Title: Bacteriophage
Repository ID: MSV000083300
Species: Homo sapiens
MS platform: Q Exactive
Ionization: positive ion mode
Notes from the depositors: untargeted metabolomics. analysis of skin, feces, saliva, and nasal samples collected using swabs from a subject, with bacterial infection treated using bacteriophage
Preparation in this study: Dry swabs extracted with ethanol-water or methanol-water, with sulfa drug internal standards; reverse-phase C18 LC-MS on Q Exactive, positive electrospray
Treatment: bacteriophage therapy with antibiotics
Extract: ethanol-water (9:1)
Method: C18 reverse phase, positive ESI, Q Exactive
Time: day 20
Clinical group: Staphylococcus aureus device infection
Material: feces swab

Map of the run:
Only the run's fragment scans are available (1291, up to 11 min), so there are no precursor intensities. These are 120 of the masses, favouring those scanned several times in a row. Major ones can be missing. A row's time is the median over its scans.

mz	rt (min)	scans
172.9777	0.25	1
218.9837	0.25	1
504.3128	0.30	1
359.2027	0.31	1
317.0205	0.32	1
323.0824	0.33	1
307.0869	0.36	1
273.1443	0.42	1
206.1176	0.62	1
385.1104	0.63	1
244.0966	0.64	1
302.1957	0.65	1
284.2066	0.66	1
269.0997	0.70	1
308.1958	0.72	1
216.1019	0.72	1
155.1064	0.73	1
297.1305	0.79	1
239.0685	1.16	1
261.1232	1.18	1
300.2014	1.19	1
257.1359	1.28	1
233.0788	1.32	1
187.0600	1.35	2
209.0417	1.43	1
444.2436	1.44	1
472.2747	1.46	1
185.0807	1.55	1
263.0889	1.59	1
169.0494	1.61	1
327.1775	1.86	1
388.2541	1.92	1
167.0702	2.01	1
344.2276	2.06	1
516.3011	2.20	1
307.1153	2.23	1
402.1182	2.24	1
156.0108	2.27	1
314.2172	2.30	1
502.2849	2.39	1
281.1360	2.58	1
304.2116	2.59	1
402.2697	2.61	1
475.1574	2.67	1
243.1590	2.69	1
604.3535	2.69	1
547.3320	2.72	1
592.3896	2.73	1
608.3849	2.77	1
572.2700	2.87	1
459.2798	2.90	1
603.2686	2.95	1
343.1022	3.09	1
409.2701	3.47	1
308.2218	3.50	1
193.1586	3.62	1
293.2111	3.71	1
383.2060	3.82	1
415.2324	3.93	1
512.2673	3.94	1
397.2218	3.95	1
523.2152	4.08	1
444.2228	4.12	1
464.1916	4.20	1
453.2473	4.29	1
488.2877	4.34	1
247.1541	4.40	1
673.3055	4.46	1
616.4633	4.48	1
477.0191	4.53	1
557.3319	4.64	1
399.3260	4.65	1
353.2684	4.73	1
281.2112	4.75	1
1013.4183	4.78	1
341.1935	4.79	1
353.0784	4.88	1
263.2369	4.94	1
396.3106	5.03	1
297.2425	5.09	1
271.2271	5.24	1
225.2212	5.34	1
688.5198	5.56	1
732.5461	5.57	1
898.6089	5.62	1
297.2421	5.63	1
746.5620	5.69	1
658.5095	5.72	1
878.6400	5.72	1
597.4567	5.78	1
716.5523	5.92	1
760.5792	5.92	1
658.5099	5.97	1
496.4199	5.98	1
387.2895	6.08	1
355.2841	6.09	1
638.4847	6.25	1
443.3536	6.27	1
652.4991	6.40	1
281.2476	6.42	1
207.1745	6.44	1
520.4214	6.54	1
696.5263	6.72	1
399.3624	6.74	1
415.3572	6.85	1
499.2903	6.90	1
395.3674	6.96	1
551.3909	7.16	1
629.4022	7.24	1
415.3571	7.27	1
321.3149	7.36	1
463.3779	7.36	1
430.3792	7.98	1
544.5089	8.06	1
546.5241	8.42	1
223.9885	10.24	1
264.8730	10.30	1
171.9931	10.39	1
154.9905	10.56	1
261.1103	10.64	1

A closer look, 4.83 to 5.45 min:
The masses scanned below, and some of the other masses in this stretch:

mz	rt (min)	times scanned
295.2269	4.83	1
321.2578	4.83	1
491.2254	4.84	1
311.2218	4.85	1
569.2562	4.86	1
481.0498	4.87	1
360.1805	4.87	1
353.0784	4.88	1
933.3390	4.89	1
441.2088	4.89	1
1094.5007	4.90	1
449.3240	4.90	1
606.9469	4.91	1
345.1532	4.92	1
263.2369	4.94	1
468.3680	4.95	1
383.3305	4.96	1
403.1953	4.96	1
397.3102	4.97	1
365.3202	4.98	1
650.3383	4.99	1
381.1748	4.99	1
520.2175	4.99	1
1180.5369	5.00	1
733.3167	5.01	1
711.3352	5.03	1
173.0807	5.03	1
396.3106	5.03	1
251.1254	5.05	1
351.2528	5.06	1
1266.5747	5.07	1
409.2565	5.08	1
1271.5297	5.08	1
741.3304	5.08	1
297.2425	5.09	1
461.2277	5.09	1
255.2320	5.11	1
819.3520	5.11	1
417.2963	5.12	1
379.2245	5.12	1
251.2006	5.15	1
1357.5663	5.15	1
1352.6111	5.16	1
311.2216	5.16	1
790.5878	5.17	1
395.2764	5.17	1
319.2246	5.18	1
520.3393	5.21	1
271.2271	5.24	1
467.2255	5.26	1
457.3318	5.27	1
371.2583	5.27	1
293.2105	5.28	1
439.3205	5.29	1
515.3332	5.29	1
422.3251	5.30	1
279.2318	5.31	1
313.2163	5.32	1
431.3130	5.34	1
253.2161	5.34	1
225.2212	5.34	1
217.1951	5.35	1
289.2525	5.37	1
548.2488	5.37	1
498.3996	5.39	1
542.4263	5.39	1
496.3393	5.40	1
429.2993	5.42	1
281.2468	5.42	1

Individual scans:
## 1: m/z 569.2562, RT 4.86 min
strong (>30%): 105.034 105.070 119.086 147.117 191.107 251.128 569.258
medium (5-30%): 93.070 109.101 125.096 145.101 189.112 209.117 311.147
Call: Best ion formula, uncertain: C26H42NaO12+. The call may need more than this one scan.
Annotated peaks: 93.070 C7H9+; 105.034 C7H5O+; 105.070 C8H9+; 109.101 C8H13+; 119.086 C9H11+; 125.096 C8H13O+; 145.101 C11H13+; 147.117 C11H15+; 189.112 C9H17O4+; 191.107 C12H15O2+; 209.117 C12H17O3+; 251.128 C14H19O4+; 311.147 C14H24NaO6+; 569.258 C26H42NaO12+ precursor

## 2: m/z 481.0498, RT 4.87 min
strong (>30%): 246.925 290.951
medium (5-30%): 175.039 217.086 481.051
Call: Formula candidates: C12H20N4NaO11P2+ 0.40. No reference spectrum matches.

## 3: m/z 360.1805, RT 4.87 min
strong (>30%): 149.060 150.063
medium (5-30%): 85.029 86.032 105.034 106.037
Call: Best ion formula, uncertain: C20H26NO5+.
Annotated peaks: 85.029 C4H5O2+; 105.034 C7H5O+; 149.060 C9H9O2+

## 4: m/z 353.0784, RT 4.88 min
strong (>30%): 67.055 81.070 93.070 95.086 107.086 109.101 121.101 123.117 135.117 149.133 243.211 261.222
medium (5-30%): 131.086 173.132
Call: Fragments with one fitting formula: 173.132 C13H17+, 149.133 C11H17+, 135.117 C10H15+, 131.086 C10H11+, 123.117 C9H15+, 121.101 C9H13+, 109.101 C8H13+, 107.086 C8H11+, 95.086 C7H11+, 93.070 C7H9+, 81.070 C6H9+, 67.055 C5H7+. Formula: undetermined. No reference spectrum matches.

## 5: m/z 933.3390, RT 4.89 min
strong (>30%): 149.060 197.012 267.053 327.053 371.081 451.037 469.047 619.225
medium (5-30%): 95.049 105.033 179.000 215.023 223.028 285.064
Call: Fragments with one fitting formula: 95.049 C6H7O+. Formula: undetermined. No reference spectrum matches.

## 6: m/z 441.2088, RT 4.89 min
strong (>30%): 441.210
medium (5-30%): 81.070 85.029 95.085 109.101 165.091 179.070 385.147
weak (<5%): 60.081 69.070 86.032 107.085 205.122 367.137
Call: Best ion formula, uncertain: C20H34NaO9+. This scan alone may not settle the call.
Annotated peaks: 69.070 C5H9+; 81.070 C6H9+; 85.029 C4H5O2+; 95.085 C7H11+; 107.085 C8H11+; 109.101 C8H13+; 165.091 C10H13O2+; 179.070 C10H11O3+; 205.122 C13H17O2+; 367.137 C16H24NaO8+ (C4H10O lost); 385.147 C16H26NaO9+ (C4H8 lost); 441.210 C20H34NaO9+ precursor

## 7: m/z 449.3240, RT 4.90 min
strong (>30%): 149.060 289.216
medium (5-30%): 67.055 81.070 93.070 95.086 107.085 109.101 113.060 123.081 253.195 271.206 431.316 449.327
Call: Ion C27H45O5+, likely [M+H]+ of C27H44O5; structure open.
Annotated peaks: 67.055 C5H7+; 81.070 C6H9+; 93.070 C7H9+; 95.086 C7H11+; 107.085 C8H11+; 109.101 C8H13+; 113.060 C6H9O2+; 123.081 C8H11O+; 149.060 C9H9O2+; 271.206 C19H27O+; 289.216 C19H29O2+; 431.316 C27H43O4+ (H2O lost); 449.327 C27H45O5+ precursor

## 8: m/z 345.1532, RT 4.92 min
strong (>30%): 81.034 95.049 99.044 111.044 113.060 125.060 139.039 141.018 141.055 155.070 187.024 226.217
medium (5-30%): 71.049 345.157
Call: Ion formula C16H25O8+; adduct and structure open.
Annotated peaks: 71.049 C4H7O+; 81.034 C5H5O+; 95.049 C6H7O+; 99.044 C5H7O2+; 111.044 C6H7O2+; 113.060 C6H9O2+; 125.060 C7H9O2+; 139.039 C7H7O3+; 141.018 C6H5O4+; 141.055 C7H9O3+; 155.070 C8H11O3+; 187.024 C7H7O6+; 345.157 C16H25O8+ precursor

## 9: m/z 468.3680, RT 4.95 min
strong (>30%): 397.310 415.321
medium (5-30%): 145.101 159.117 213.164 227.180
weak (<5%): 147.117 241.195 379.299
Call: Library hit: trihydroxycholestanoic acid; C27H46O5; [M+NH4]+; CC(CCCC(C)C1CCC2C3C(O)CC4CC(O)CCC4(C)C3CC(O)C12C)C(=O)O.
Annotated peaks: 145.101 C11H13+; 147.117 C11H15+; 159.117 C12H15+; 213.164 C16H21+; 227.180 C17H23+; 241.195 C18H25+; 379.299 C27H39O+; 397.310 C27H41O2+; 415.321 C27H43O3+ (2 H2O + NH3 lost)

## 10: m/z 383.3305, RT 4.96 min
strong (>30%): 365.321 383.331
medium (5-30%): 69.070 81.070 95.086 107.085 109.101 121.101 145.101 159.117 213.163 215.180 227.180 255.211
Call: Ion formula C27H43O+; adduct and structure open.
Annotated peaks: 69.070 C5H9+; 81.070 C6H9+; 95.086 C7H11+; 107.085 C8H11+; 109.101 C8H13+; 121.101 C9H13+; 145.101 C11H13+; 159.117 C12H15+; 213.163 C16H21+; 215.180 C16H23+; 227.180 C17H23+; 255.211 C19H27+; 365.321 C27H41+ (H2O lost); 383.331 C27H43O+ precursor

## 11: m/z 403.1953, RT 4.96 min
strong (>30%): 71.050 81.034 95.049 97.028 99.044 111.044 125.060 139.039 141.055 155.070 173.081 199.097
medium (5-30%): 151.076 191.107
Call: Best ion formula, uncertain: C19H31O9+. The call may need more than this one scan.
Annotated peaks: 71.050 C4H7O+; 81.034 C5H5O+; 95.049 C6H7O+; 97.028 C5H5O2+; 99.044 C5H7O2+; 111.044 C6H7O2+; 125.060 C7H9O2+; 139.039 C7H7O3+; 141.055 C7H9O3+; 151.076 C9H11O2+; 155.070 C8H11O3+; 173.081 C8H13O4+; 191.107 C12H15O2+; 199.097 C10H15O4+

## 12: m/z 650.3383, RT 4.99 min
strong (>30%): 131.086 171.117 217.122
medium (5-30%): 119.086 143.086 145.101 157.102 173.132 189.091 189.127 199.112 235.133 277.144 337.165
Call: Formula candidates: C30H52NO14+ 0.83. If right, neutral C30H48O14, [M+NH4]+. Assuming C30H52NO14+: assigned product ions: 337.165 C18H25O6+, 277.144 C16H21O4+, 235.133 C14H19O3+, 217.122 C14H17O2+, 199.112 C14H15O+, 189.127 C13H17O+, 189.091 C12H13O2+, 173.132 C13H17+, 171.117 C13H15+, 157.102 C12H13+, 145.101 C11H13+, 143.086 C11H11+, 131.086 C10H11+, 119.086 C9H11+. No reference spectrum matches.

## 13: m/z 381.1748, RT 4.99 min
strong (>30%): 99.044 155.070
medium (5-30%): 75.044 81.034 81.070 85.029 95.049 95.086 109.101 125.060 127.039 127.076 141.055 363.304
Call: Ion formula C16H29O10+; adduct and structure open.
Annotated peaks: 75.044 C3H7O2+; 81.034 C5H5O+; 81.070 C6H9+; 85.029 C4H5O2+; 95.049 C6H7O+; 95.086 C7H11+; 99.044 C5H7O2+; 109.101 C8H13+; 125.060 C7H9O2+; 127.039 C6H7O3+; 127.076 C7H11O2+; 141.055 C7H9O3+; 155.070 C8H11O3+

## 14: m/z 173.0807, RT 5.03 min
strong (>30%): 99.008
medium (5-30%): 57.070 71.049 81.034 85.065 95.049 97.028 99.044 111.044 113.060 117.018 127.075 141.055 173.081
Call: Ion formula C8H13O4+; adduct and structure open. This ion alone may not settle the call.
Annotated peaks: 57.070 C4H9+; 71.049 C4H7O+; 81.034 C5H5O+ (C3H8O3 lost); 85.065 C5H9O+ (C3H4O3 lost); 95.049 C6H7O+ (C2H6O3 lost); 97.028 C5H5O2+ (C3H8O2 lost); 99.008 C4H3O3+ (C4H10O lost); 99.044 C5H7O2+ (C3H6O2 lost); 111.044 C6H7O2+ (C2H6O2 lost); 113.060 C6H9O2+ (C2H4O2 lost); 117.018 C4H5O4+ (C4H8 lost); 127.075 C7H11O2+ (CH2O2 lost); 141.055 C7H9O3+ (CH4O lost); 173.081 C8H13O4+ precursor

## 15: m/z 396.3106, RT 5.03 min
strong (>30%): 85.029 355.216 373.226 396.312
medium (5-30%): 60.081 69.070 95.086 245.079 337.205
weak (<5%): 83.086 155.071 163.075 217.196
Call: Tentatively the lipid MG 18:2 (C21H38O4, [M+CH3CN+H]+). This ion alone may not settle the call.
Annotated peaks: 60.081 C3H10N+; 69.070 C5H9+; 83.086 C6H11+; 85.029 C4H5O2+; 95.086 C7H11+; 155.071 C8H11O3+; 163.075 C10H11O2+; 217.196 C16H25+; 396.312 C23H42NO4+ precursor

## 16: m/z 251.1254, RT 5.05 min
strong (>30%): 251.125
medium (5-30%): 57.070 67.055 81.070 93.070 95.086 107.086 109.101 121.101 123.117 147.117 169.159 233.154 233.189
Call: Ion C12H20NaO4+, likely [M+Na]+ of C12H20O4; structure open.
Annotated peaks: 57.070 C4H9+; 67.055 C5H7+; 81.070 C6H9+; 93.070 C7H9+; 95.086 C7H11+; 107.086 C8H11+; 109.101 C8H13+; 121.101 C9H13+; 123.117 C9H15+; 147.117 C11H15+; 251.125 C12H20NaO4+ precursor

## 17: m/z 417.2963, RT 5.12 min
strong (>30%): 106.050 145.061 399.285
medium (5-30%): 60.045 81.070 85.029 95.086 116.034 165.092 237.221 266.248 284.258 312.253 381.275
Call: Ion C21H41N2O6+, likely [M+H]+ of C21H40N2O6; structure open.
Possible structures for C21H40N2O6 [M+H]+ (probability): CCCCCCCCCCCCCC(O)CC(=O)NCC(=O)NC(CO)C(=O)O (in silico) (15%); CC(C)CCCCCCCCCCC(O)CC(=O)NCC(=O)NC(CO)C(=O)O (in silico) (6%); none of these (79%)
Annotated peaks: 60.045 C2H6NO+; 81.070 C6H9+; 85.029 C4H5O2+; 95.086 C7H11+; 106.050 C3H8NO3+; 116.034 C4H6NO3+; 145.061 C5H9N2O3+; 165.092 C10H13O2+; 237.221 C16H29O+; 266.248 C17H32NO+; 284.258 C17H34NO2+; 312.253 C18H34NO3+; 381.275 C21H37N2O4+ (2 H2O lost); 399.285 C21H39N2O5+ (H2O lost)

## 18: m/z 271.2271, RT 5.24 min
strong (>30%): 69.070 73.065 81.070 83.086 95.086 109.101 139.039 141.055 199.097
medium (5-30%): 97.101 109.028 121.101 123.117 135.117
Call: Ion C16H31O3+, likely [M+H]+ of C16H30O3; structure open. This scan alone may not settle the call.
Annotated peaks: 69.070 C5H9+; 73.065 C4H9O+; 81.070 C6H9+; 83.086 C6H11+; 95.086 C7H11+; 97.101 C7H13+; 109.101 C8H13+; 121.101 C9H13+; 123.117 C9H15+; 135.117 C10H15+

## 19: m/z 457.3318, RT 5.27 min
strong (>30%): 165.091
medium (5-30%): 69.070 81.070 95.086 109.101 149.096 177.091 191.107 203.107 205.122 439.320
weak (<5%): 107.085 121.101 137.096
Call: Ion formula C29H45O4+; adduct and structure open.
Annotated peaks: 69.070 C5H9+; 81.070 C6H9+; 95.086 C7H11+; 107.085 C8H11+; 109.101 C8H13+; 121.101 C9H13+; 137.096 C9H13O+; 149.096 C10H13O+; 165.091 C10H13O2+; 177.091 C11H13O2+; 191.107 C12H15O2+; 203.107 C13H15O2+; 205.122 C13H17O2+; 439.320 C29H43O3+ (H2O lost)

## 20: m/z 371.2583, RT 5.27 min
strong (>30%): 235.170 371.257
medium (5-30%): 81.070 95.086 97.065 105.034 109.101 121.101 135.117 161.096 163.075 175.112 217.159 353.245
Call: [M+H]+ of C24H34O3; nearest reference CC(CCC(=O)O)C1CCC2C3=CC=C4CC(=O)CCC4(C)C3CCC21C, or a close isomer.
Annotated peaks: 95.086 C7H11+; 97.065 C6H9O+; 121.101 C9H13+; 135.117 C10H15+; 161.096 C11H13O+; 175.112 C12H15O+; 217.159 C15H21O+; 235.170 C15H23O2+; 371.257 C24H35O3+ precursor

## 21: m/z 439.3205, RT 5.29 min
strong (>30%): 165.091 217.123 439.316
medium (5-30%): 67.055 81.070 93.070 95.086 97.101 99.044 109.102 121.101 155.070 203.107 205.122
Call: Best ion formula, uncertain: C29H43O3+. Class: Prenol lipids.
Annotated peaks: 67.055 C5H7+; 81.070 C6H9+; 93.070 C7H9+; 95.086 C7H11+; 97.101 C7H13+; 99.044 C5H7O2+; 109.102 C8H13+; 121.101 C9H13+; 155.070 C8H11O3+; 165.091 C10H13O2+; 203.107 C13H15O2+; 205.122 C13H17O2+; 217.123 C14H17O2+; 439.316 C29H43O3+ precursor

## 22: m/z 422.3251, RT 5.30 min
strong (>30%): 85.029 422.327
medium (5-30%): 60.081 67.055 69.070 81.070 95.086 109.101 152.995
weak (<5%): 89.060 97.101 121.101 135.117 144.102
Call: Fragments are those of a acylcarnitine. Mass fits CAR 18:3, C25H43NO4, as [M+H]+. Double-bond position and branching are not determined.
Annotated peaks: 60.081 C3H10N+; 67.055 C5H7+; 69.070 C5H9+; 81.070 C6H9+; 85.029 C4H5O2+; 95.086 C7H11+; 97.101 C7H13+; 109.101 C8H13+; 121.101 C9H13+; 135.117 C10H15+; 144.102 C7H14NO2+; 422.327 C25H44NO4+ precursor

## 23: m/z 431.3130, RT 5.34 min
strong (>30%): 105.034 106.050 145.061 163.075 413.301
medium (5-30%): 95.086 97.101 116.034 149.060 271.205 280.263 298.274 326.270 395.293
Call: Ion C22H43N2O6+, likely [M+H]+ of C22H42N2O6; structure open. Class: Carboxylic acids and derivatives.
Annotated peaks: 95.086 C7H11+; 97.101 C7H13+; 105.034 C7H5O+; 106.050 C3H8NO3+; 116.034 C4H6NO3+; 145.061 C5H9N2O3+; 149.060 C9H9O2+; 163.075 C10H11O2+; 271.205 C19H27O+; 280.263 C18H34NO+; 298.274 C18H36NO2+; 326.270 C19H36NO3+; 413.301 C22H41N2O5+ (H2O lost)

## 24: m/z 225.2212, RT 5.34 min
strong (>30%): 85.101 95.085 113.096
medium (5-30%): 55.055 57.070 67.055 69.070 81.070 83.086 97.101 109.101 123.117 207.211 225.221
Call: Ion formula C15H29O+; adduct and structure open.
Annotated peaks: 55.055 C4H7+; 57.070 C4H9+; 67.055 C5H7+; 69.070 C5H9+; 81.070 C6H9+; 83.086 C6H11+; 85.101 C6H13+; 95.085 C7H11+; 97.101 C7H13+; 109.101 C8H13+; 113.096 C7H13O+; 123.117 C9H15+; 207.211 C15H27+ (H2O lost); 225.221 C15H29O+ precursor

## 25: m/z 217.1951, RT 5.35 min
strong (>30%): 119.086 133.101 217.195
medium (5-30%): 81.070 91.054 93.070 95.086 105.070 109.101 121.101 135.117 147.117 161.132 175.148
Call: Ion formula C16H25+; adduct and structure open.
Annotated peaks: 81.070 C6H9+; 91.054 C7H7+; 93.070 C7H9+; 95.086 C7H11+; 105.070 C8H9+; 109.101 C8H13+; 119.086 C9H11+ (C7H14 lost); 121.101 C9H13+ (C7H12 lost); 133.101 C10H13+ (C6H12 lost); 135.117 C10H15+ (C6H10 lost); 147.117 C11H15+ (C5H10 lost); 161.132 C12H17+ (C4H8 lost); 175.148 C13H19+ (C3H6 lost); 217.195 C16H25+ precursor

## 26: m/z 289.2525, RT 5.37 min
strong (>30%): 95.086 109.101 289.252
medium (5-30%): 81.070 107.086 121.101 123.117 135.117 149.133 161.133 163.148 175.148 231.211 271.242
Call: Ion formula C20H33O+; adduct and structure open.
Annotated peaks: 81.070 C6H9+; 95.086 C7H11+; 107.086 C8H11+; 109.101 C8H13+; 121.101 C9H13+; 123.117 C9H15+; 135.117 C10H15+; 149.133 C11H17+; 161.133 C12H17+; 163.148 C12H19+; 175.148 C13H19+; 231.211 C17H27+ (C3H6O lost); 271.242 C20H31+ (H2O lost); 289.252 C20H33O+ precursor

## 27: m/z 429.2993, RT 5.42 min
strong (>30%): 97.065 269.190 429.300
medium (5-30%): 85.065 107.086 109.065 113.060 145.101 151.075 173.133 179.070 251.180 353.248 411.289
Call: Ion formula C27H41O4+; adduct and structure open.
Annotated peaks: 85.065 C5H9O+; 97.065 C6H9O+; 107.086 C8H11+; 109.065 C7H9O+; 113.060 C6H9O2+; 145.101 C11H13+; 151.075 C9H11O2+; 173.133 C13H17+; 179.070 C10H11O3+; 251.180 C19H23+; 269.190 C19H25O+; 353.248 C24H33O2+ (C3H8O2 lost); 411.289 C27H39O3+ (H2O lost); 429.300 C27H41O4+ precursor

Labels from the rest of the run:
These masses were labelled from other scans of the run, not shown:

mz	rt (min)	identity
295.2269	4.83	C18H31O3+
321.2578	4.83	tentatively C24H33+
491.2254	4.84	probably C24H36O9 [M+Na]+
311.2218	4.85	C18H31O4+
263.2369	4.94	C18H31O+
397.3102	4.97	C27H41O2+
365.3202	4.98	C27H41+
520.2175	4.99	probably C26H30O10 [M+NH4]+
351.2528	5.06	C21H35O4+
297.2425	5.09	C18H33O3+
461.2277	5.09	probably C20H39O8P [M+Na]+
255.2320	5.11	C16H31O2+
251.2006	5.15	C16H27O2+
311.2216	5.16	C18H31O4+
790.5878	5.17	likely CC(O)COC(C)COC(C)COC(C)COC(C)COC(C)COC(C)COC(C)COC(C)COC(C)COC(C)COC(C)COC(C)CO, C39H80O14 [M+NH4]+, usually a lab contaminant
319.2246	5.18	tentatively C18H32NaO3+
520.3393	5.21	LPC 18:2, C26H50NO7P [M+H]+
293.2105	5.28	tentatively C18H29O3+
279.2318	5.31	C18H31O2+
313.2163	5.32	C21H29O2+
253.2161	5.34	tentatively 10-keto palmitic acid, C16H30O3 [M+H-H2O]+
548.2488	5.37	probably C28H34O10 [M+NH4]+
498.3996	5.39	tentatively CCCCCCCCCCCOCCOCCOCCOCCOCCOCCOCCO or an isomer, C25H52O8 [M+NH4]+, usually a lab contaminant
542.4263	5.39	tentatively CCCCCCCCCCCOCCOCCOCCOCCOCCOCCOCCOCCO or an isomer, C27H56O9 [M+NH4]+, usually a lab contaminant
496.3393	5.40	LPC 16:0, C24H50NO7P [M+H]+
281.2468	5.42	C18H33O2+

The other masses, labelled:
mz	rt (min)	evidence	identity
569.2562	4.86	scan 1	tentatively C26H42NaO12+
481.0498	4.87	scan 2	unknown
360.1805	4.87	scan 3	tentatively C20H26NO5+
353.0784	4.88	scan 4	unknown
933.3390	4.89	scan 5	unknown
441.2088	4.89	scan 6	tentatively C20H34NaO9+
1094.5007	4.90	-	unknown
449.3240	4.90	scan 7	probably C27H44O5 [M+H]+
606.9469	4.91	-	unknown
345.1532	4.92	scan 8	C16H25O8+
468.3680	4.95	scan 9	putatively trihydroxycholestanoic acid, C27H46O5 [M+NH4]+
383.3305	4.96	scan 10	C27H43O+
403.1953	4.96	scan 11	tentatively C19H31O9+
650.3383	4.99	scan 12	unknown
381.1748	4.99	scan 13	C16H29O10+
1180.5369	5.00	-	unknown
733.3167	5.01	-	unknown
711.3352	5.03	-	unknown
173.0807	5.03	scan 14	probably C8H13O4+
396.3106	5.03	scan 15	tentatively MG 18:2, C21H38O4 [M+CH3CN+H]+
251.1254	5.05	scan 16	probably C12H20O4 [M+Na]+
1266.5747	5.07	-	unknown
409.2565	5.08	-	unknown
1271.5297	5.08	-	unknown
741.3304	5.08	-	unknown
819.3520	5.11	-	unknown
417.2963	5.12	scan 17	probably C21H40N2O6 [M+H]+
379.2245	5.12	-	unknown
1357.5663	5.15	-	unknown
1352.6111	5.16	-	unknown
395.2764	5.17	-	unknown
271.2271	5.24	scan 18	probably C16H30O3 [M+H]+
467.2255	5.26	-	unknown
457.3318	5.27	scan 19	C29H45O4+
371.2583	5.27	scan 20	tentatively CC(CCC(=O)O)C1CCC2C3=CC=C4CC(=O)CCC4(C)C3CCC21C or an isomer, C24H34O3 [M+H]+
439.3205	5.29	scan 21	tentatively C29H43O3+
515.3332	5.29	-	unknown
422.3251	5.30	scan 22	CAR 18:3, C25H43NO4 [M+H]+
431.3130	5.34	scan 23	probably C22H42N2O6 [M+H]+
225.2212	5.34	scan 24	C15H29O+
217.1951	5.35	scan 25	C16H25+
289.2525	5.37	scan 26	C20H33O+
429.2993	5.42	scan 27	C27H41O4+